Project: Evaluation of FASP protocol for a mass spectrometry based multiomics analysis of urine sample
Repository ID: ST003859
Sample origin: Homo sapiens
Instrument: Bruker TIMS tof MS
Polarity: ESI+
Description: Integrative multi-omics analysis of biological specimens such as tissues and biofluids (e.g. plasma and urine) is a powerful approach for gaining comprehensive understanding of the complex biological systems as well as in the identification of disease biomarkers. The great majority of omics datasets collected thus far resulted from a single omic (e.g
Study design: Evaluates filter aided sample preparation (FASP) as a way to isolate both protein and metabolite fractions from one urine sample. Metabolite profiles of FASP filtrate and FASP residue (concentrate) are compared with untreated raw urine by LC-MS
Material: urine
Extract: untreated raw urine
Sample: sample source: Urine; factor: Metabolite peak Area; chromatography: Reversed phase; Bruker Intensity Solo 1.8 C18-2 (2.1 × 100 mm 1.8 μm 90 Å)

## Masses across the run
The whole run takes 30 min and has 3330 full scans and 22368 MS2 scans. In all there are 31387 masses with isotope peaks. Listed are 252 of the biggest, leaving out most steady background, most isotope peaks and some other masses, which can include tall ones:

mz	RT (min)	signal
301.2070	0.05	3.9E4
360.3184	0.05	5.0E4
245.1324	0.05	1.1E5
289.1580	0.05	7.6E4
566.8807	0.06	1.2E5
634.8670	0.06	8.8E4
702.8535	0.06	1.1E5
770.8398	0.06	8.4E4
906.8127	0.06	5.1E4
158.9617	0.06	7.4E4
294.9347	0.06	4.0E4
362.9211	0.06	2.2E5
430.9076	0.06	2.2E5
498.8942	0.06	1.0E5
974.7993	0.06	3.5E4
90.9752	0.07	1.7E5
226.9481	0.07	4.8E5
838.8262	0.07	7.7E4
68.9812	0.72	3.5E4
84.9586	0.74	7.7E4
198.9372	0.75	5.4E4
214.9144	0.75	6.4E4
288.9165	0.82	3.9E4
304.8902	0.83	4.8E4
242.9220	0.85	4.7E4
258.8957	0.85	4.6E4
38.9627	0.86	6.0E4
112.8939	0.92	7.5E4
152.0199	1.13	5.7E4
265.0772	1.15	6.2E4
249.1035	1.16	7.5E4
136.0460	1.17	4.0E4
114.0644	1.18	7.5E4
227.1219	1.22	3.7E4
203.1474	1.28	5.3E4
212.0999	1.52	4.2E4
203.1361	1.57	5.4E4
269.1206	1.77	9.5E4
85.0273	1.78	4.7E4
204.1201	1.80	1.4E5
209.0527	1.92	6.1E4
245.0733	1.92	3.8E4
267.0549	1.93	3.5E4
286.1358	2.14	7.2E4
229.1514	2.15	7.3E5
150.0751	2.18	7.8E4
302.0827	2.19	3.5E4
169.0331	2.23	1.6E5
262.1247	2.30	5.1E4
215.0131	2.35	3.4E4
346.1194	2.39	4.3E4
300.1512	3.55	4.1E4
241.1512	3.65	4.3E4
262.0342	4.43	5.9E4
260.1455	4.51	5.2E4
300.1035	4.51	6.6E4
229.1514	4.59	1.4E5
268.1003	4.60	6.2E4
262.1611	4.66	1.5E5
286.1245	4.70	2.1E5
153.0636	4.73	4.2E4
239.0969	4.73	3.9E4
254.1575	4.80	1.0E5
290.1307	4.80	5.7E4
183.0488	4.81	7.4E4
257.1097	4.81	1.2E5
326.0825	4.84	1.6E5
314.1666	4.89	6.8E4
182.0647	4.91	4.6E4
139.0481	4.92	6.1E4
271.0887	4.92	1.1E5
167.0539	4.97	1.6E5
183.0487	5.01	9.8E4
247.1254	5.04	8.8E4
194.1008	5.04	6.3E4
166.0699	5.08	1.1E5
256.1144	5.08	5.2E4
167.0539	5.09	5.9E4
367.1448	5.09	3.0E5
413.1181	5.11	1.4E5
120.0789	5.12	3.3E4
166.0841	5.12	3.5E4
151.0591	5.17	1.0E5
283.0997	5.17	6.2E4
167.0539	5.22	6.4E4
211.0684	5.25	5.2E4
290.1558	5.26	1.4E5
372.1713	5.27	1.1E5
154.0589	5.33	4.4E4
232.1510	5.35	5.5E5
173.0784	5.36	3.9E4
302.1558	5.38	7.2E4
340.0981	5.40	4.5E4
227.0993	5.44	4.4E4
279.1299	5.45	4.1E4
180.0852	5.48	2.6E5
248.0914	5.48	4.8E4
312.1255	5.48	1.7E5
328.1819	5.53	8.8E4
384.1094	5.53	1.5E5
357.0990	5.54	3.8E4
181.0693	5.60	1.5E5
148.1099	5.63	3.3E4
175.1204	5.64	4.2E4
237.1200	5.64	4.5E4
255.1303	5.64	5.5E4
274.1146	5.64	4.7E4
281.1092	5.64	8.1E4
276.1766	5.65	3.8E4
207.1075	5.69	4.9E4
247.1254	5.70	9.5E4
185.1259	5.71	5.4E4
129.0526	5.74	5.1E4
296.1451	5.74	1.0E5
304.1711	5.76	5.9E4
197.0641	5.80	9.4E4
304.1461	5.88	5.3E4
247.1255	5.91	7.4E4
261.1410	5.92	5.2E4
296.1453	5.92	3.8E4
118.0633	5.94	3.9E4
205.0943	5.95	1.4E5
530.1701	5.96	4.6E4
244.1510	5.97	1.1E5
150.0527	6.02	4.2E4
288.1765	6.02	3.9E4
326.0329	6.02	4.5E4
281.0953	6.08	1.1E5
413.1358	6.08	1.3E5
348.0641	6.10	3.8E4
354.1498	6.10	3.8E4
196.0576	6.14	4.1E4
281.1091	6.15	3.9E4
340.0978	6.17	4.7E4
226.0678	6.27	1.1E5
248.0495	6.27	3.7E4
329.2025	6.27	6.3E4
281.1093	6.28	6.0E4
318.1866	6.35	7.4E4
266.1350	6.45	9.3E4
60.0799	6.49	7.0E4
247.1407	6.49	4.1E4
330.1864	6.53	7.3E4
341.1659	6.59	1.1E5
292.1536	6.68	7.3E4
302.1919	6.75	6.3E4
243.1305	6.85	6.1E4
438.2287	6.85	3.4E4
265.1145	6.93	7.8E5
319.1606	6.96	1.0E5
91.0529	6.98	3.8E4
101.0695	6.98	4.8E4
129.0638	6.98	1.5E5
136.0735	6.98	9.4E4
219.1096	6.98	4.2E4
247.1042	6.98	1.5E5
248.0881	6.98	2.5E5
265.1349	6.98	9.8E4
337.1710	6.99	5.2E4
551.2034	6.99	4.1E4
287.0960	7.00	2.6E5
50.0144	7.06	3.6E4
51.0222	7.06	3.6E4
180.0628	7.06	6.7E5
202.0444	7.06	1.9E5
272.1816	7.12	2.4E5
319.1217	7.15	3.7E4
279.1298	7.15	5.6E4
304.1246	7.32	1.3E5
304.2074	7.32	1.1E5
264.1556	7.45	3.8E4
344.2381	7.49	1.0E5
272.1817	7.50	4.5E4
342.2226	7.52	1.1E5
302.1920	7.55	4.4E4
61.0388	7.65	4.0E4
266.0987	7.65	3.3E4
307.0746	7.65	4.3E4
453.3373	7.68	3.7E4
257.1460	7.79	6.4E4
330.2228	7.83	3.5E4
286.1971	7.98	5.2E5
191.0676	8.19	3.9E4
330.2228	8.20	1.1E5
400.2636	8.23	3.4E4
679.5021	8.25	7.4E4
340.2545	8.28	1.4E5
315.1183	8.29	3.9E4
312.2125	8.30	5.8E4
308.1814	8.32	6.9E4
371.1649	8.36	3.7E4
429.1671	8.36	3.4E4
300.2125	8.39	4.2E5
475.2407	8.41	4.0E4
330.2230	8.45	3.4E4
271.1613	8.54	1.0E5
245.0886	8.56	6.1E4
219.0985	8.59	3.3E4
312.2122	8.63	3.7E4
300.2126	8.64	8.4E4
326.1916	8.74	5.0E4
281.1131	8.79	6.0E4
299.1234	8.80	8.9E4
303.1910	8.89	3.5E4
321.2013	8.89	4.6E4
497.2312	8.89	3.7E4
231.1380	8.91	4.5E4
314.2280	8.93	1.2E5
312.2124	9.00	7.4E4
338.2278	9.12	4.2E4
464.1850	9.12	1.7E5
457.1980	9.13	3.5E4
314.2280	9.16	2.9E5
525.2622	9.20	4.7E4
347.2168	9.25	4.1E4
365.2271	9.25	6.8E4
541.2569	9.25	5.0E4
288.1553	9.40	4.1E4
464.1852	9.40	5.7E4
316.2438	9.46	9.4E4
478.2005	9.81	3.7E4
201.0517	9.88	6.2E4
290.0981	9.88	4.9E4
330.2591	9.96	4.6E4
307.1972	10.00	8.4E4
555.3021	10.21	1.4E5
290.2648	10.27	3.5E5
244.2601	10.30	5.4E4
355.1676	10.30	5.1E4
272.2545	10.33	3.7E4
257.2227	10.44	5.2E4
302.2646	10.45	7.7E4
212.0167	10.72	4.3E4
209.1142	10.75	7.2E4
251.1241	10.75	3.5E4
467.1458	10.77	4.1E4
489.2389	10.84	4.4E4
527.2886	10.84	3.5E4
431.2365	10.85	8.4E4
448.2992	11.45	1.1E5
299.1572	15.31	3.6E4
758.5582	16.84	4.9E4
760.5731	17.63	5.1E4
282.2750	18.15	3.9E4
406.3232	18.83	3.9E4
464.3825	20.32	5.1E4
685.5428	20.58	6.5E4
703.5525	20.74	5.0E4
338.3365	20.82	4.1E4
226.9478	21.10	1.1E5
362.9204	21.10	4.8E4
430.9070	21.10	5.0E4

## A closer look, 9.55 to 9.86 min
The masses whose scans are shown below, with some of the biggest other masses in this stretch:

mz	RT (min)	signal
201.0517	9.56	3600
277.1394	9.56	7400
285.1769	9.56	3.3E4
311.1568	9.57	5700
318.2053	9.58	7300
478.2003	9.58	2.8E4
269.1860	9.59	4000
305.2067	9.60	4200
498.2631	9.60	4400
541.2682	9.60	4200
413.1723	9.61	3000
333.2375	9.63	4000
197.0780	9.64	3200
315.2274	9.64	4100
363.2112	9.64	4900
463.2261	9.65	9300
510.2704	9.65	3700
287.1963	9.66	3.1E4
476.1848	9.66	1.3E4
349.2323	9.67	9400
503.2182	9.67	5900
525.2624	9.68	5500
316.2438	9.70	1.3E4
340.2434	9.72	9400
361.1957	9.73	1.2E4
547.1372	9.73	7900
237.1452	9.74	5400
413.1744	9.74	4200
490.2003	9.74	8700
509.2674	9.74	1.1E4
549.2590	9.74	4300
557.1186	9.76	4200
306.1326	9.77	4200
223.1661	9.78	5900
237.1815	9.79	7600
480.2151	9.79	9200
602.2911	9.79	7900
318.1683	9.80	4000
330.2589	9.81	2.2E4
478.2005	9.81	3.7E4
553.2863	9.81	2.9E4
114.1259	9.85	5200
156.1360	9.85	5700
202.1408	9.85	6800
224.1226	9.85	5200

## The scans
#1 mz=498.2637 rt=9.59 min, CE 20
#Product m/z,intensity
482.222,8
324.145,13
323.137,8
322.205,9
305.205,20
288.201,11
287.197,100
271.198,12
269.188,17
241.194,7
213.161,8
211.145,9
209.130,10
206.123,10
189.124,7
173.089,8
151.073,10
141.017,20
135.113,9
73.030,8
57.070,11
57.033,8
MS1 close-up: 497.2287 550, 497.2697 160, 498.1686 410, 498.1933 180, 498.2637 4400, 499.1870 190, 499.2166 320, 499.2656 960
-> Likely formula C25H36O9 ([M+NH4]+, ion C25H40NO9+). A better scan would help confirm this.
Annotated peaks: 57.033 = C3H5O+; 57.070 = C4H9+; 141.017 = C6H5O4+; 151.073 = C9H11O2+; 209.130 = C16H17+; 211.145 = C16H19+; 213.161 = C16H21+; 241.194 = C18H25+; 269.188 = C19H25O+; 287.197 = C19H27O2+; 324.145 = C16H22NO6+

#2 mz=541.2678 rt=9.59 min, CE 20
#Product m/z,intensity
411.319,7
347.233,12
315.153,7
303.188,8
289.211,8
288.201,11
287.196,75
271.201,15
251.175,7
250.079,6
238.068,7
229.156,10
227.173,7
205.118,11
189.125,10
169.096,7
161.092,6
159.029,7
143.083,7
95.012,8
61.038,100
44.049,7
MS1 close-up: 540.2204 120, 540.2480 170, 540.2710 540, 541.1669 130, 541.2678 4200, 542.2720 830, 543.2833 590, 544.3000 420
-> Best ion formula, uncertain: C27H41O11+. A better scan would help confirm this. Some main peaks are unassigned, so the spectrum may be mixed.

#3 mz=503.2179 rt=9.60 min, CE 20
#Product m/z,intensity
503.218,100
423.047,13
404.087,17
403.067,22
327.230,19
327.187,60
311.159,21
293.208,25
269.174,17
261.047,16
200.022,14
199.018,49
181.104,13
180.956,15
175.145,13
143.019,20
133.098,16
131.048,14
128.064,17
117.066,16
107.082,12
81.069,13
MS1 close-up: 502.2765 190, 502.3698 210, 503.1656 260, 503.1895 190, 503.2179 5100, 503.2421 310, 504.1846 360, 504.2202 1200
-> Best ion formula, uncertain: C25H36NaO9+. A better scan would help confirm this.
Annotated peaks: 81.069 = C6H9+; 131.048 = C9H7O+; 269.174 = C15H25O4+; 311.159 = C18H24NaO3+; 503.218 = C25H36NaO9+ precursor

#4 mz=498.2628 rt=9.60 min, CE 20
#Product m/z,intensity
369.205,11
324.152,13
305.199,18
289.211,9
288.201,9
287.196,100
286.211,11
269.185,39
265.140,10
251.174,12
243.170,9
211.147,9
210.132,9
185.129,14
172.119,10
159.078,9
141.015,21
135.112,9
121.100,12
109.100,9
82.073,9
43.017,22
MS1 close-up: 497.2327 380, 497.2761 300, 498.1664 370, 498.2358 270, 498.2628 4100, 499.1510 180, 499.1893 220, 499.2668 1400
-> Best ion formula, uncertain: C25H40NO9+. A better scan would help confirm this.
Annotated peaks: 43.017 = C2H3O+; 109.100 = C8H13+; 121.100 = C9H13+; 159.078 = C11H11O+; 210.132 = C8H20NO5+; 211.147 = C16H19+; 243.170 = C17H23O+; 265.140 = C15H21O4+; 287.196 = C19H27O2+; 289.211 = C19H29O2+; 369.205 = C23H29O4+

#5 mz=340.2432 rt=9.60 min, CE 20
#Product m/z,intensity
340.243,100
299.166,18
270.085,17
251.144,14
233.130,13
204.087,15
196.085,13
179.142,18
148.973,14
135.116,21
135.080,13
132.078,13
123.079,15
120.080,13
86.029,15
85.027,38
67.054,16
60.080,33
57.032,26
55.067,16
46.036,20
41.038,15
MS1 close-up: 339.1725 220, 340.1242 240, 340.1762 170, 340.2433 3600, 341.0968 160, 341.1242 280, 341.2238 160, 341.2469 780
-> Best ion formula, uncertain: C19H34NO4+. A better scan would help confirm this.
Annotated peaks: 41.038 = C3H5+; 57.032 = C3H5O+; 60.080 = C3H10N+; 67.054 = C5H7+; 85.027 = C4H5O2+; 120.080 = C8H10N+; 123.079 = C8H11O+; 135.080 = C9H11O+; 135.116 = C10H15+; 179.142 = C12H19O+; 340.243 = C19H34NO4+ precursor

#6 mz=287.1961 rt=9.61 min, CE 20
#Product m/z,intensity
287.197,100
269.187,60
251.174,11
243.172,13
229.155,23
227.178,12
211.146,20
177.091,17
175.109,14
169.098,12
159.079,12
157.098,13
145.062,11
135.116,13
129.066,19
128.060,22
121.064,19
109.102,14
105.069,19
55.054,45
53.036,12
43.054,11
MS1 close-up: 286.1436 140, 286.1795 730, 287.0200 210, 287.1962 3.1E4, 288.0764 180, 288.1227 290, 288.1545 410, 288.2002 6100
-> Composition C19H27O2+; not identified further. A better scan would help confirm this.
Annotated peaks: 43.054 = C3H7+; 55.054 = C4H7+; 105.069 = C8H9+; 109.102 = C8H13+; 121.064 = C8H9O+; 135.116 = C10H15+; 145.062 = C10H9O+; 159.079 = C11H11O+; 169.098 = C13H13+; 175.109 = C12H15O+; 177.091 = C11H13O2+; 211.146 = C16H19+ (loss of C3H8O2); 227.178 = C17H23+ (loss of C2H4O2); 243.172 = C17H23O+ (loss of C2H4O); 269.187 = C19H25O+ (loss of H2O); 287.197 = C19H27O2+ precursor

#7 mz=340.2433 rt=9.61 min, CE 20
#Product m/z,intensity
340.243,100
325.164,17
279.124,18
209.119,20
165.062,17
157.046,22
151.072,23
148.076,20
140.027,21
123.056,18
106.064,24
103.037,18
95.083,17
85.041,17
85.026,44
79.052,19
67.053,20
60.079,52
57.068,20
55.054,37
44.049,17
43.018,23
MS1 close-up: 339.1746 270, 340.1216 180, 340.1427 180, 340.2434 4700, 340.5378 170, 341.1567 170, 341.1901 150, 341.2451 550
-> Best ion formula, uncertain: C19H34NO4+. A better scan would help confirm this.
Annotated peaks: 43.018 = C2H3O+; 44.049 = C2H6N+; 55.054 = C4H7+; 57.068 = C4H9+; 60.079 = C3H10N+; 67.053 = C5H7+; 79.052 = C6H7+; 85.026 = C4H5O2+; 103.037 = C4H7O3+; 106.064 = C7H8N+; 148.076 = C9H10NO+; 340.243 = C19H34NO4+ precursor

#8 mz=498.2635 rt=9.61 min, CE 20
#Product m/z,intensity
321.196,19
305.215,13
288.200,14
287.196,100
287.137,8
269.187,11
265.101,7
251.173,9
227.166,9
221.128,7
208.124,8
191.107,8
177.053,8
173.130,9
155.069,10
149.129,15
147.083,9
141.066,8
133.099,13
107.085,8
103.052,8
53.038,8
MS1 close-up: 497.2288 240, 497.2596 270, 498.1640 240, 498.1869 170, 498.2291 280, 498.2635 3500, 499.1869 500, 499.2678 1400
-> Best ion formula, uncertain: C25H40NO9+. A better scan would help confirm this.

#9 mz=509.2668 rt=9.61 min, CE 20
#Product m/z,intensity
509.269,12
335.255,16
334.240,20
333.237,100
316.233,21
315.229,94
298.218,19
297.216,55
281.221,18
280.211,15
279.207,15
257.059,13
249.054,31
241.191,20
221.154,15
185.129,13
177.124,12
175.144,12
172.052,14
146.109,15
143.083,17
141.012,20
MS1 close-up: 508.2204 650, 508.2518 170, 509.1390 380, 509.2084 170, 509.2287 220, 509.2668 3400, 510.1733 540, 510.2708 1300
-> Composition C27H41O9+; not identified further. A better scan would help confirm this.
Annotated peaks: 221.154 = C14H21O2+; 241.191 = C18H25+; 249.054 = C16H9O3+; 279.207 = C21H27+; 315.229 = C21H31O2+; 333.237 = C21H33O3+; 335.255 = C21H35O3+; 509.269 = C27H41O9+ precursor

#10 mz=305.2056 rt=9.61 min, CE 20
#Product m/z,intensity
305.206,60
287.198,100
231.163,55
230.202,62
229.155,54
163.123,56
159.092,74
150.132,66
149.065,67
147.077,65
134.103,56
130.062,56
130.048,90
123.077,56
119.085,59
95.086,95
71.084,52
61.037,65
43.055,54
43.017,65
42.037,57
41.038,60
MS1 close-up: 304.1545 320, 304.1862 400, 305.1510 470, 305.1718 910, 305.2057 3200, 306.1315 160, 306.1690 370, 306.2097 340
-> Composition C19H29O3+; not identified further. A better scan would help confirm this. Some main peaks are unassigned, so the spectrum may be mixed.

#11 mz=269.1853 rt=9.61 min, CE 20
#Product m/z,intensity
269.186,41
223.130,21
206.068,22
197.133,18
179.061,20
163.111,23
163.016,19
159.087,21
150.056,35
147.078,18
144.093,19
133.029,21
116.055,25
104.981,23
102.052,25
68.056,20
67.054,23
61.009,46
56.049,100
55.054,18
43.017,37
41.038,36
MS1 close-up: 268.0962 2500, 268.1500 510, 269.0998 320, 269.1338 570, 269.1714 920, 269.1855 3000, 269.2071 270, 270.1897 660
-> By mass alone: 56.049 C3H6N+, 55.054 C4H7+, 43.017 C2H3O+, 41.038 C3H5+.

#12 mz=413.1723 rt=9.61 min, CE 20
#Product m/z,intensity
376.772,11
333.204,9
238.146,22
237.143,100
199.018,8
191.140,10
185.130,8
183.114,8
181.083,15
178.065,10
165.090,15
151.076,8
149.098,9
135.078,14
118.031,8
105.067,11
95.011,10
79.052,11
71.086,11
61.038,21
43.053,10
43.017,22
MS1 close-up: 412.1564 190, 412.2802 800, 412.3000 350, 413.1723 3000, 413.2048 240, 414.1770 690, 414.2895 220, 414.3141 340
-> Neutral losses: C6H8O6 to 237.143. By mass alone: 71.086 C5H11+, 43.053 C3H7+, 43.017 C2H3O+. Tentative formulas, best first: C19H29N2O6S+, score 0.09.

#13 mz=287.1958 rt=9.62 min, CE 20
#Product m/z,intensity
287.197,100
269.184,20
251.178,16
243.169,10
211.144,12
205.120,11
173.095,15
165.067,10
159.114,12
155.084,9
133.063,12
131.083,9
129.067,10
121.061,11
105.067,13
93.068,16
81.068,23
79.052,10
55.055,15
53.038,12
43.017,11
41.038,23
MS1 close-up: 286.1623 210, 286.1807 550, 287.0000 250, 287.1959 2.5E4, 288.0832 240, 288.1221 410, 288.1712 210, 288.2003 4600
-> Composition C19H27O2+; not identified further. A better scan would help confirm this.
Annotated peaks: 41.038 = C3H5+; 43.017 = C2H3O+; 53.038 = C4H5+; 55.055 = C4H7+; 79.052 = C6H7+; 81.068 = C6H9+; 93.068 = C7H9+; 133.063 = C9H9O+; 155.084 = C12H11+; 159.114 = C12H15+; 173.095 = C12H13O+; 205.120 = C13H17O2+ (loss of C6H10); 251.178 = C19H23+ (loss of 2 H2O); 287.197 = C19H27O2+ precursor

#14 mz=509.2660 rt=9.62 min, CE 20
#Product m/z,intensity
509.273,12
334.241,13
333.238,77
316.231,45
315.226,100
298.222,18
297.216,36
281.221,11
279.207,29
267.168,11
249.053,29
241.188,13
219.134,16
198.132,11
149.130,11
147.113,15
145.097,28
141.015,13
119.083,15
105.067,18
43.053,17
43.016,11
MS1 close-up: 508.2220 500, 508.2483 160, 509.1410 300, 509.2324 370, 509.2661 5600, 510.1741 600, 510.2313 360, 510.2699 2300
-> Composition C27H41O9+; not identified further. A better scan would help confirm this. Some main peaks are unassigned, so the spectrum may be mixed.

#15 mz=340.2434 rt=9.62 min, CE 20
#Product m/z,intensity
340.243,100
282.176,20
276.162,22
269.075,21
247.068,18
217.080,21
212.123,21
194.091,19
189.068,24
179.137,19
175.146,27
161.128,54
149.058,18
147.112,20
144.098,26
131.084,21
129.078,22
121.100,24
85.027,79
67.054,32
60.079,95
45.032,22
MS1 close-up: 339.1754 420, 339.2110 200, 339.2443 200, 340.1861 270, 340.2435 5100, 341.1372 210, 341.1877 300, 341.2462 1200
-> Best ion formula, uncertain: C19H34NO4+. A better scan would help confirm this.

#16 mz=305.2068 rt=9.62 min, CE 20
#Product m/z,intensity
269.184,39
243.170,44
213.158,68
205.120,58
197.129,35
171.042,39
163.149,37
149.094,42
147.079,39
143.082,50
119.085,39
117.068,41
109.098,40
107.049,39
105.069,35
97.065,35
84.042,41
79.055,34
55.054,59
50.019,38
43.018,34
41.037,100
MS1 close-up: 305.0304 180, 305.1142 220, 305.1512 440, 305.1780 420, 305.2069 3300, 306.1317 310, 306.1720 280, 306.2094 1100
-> Composition C19H29O3+; not identified further. A better scan would help confirm this.
Ranked candidates for C19H28O3 [M+H]+: 11-Ketoandrosterone, CC12CC(=O)C3C(CCC4CC(O)CCC43C)C1CCC2=O (0.06); 7a hydroxy dhea, CC12CCC3C(C(O)C=C4CC(O)CCC43C)C1CCC2=O (0.05); something else (0.89)
Annotated peaks: 41.037 = C3H5+; 43.018 = C2H3O+; 55.054 = C4H7+; 79.055 = C6H7+; 97.065 = C6H9O+; 105.069 = C8H9+; 107.049 = C7H7O+; 117.068 = C9H9+; 119.085 = C9H11+; 147.079 = C10H11O+; 149.094 = C10H13O+; 163.149 = C12H19+; 205.120 = C13H17O2+

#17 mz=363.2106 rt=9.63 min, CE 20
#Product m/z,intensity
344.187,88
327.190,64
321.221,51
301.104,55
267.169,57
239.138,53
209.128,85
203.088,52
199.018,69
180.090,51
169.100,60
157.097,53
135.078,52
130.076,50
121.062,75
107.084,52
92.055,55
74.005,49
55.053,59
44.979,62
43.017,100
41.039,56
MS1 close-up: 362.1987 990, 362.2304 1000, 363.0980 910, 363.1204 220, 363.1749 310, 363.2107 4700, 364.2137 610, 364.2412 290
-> Composition C21H31O5+; not identified further. A better scan would help confirm this. Some main peaks are unassigned, so the spectrum may be mixed.

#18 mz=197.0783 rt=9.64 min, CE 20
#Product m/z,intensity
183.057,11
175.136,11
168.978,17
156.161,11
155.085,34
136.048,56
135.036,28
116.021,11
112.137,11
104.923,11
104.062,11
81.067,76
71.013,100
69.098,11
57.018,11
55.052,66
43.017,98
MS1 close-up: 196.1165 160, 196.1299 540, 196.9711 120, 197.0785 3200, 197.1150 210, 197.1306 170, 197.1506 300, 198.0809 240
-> Best ion formula, uncertain: C10H13O4+. A better scan would help confirm this. Some main peaks are unassigned, so the spectrum may be mixed.

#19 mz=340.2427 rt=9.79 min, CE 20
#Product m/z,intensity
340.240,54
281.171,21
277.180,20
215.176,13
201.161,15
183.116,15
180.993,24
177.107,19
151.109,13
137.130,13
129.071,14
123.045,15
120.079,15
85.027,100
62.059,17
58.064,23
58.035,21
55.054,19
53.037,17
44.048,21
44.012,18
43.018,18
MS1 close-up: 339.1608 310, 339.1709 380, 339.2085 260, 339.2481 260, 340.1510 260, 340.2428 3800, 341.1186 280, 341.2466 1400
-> Neutral losses: C3H9N to 281.171. By mass alone: 62.059 C2H8NO+, 58.064 C3H8N+, 55.054 C4H7+, 44.048 C2H6N+, 43.018 C2H3O+. Tentative formulas, best first: C19H34NO4+, score 0.19.

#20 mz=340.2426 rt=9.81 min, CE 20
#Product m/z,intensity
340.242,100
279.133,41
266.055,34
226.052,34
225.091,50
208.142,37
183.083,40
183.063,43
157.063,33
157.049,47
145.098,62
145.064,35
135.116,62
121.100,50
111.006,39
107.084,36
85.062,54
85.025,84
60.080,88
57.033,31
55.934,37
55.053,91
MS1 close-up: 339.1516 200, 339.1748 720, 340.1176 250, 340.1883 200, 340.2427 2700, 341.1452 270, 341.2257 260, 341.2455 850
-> By mass alone: 60.080 C3H10N+, 57.033 C3H5O+, 55.053 C4H7+.

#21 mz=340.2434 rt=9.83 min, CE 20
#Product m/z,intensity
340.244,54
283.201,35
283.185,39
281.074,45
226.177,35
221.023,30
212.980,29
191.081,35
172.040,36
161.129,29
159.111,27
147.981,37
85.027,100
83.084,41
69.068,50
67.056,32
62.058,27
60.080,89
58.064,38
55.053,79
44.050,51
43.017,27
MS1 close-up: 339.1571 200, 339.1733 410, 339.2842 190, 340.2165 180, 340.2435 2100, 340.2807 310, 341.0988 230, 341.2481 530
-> Best ion formula, uncertain: C19H34NO4+. A better scan would help confirm this.
Annotated peaks: 43.017 = C2H3O+; 44.050 = C2H6N+; 55.053 = C4H7+; 58.064 = C3H8N+; 60.080 = C3H10N+; 62.058 = C2H8NO+; 69.068 = C5H9+; 83.084 = C6H11+; 85.027 = C4H5O2+; 226.177 = C13H24NO2+; 340.244 = C19H34NO4+ precursor

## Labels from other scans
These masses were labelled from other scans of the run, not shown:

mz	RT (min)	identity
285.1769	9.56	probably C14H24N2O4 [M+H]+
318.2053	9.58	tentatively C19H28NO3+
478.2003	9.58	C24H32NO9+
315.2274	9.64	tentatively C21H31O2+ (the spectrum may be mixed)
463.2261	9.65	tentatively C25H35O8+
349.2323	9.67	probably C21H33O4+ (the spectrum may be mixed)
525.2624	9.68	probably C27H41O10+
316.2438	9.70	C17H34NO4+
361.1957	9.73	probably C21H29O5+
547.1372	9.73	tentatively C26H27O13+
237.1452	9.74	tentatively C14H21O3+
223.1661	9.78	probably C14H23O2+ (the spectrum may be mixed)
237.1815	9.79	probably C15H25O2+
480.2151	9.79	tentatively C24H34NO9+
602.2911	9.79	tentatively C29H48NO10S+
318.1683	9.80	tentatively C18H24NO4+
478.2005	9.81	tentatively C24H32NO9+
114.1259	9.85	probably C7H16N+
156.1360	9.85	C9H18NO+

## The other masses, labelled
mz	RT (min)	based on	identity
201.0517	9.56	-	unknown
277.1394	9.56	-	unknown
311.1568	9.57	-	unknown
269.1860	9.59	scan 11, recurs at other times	unknown (perhaps background, or a peak's tail)
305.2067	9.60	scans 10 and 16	probably C19H29O3+ (the spectrum may be mixed)
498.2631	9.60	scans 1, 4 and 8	probably C25H36O9 [M+NH4]+
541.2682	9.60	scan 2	tentatively C27H41O11+ (the spectrum may be mixed)
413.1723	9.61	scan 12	unknown
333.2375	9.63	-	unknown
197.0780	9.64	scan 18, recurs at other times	tentatively C10H13O4+ (the spectrum may be mixed) (perhaps background, or a peak's tail)
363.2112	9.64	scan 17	probably C21H31O5+ (the spectrum may be mixed)
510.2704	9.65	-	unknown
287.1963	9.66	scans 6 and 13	probably C19H27O2+
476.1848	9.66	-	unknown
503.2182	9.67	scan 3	tentatively C25H36NaO9+
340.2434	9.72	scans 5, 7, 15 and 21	tentatively C19H34NO4+
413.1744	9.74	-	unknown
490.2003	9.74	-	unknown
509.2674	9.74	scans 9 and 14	probably C27H41O9+
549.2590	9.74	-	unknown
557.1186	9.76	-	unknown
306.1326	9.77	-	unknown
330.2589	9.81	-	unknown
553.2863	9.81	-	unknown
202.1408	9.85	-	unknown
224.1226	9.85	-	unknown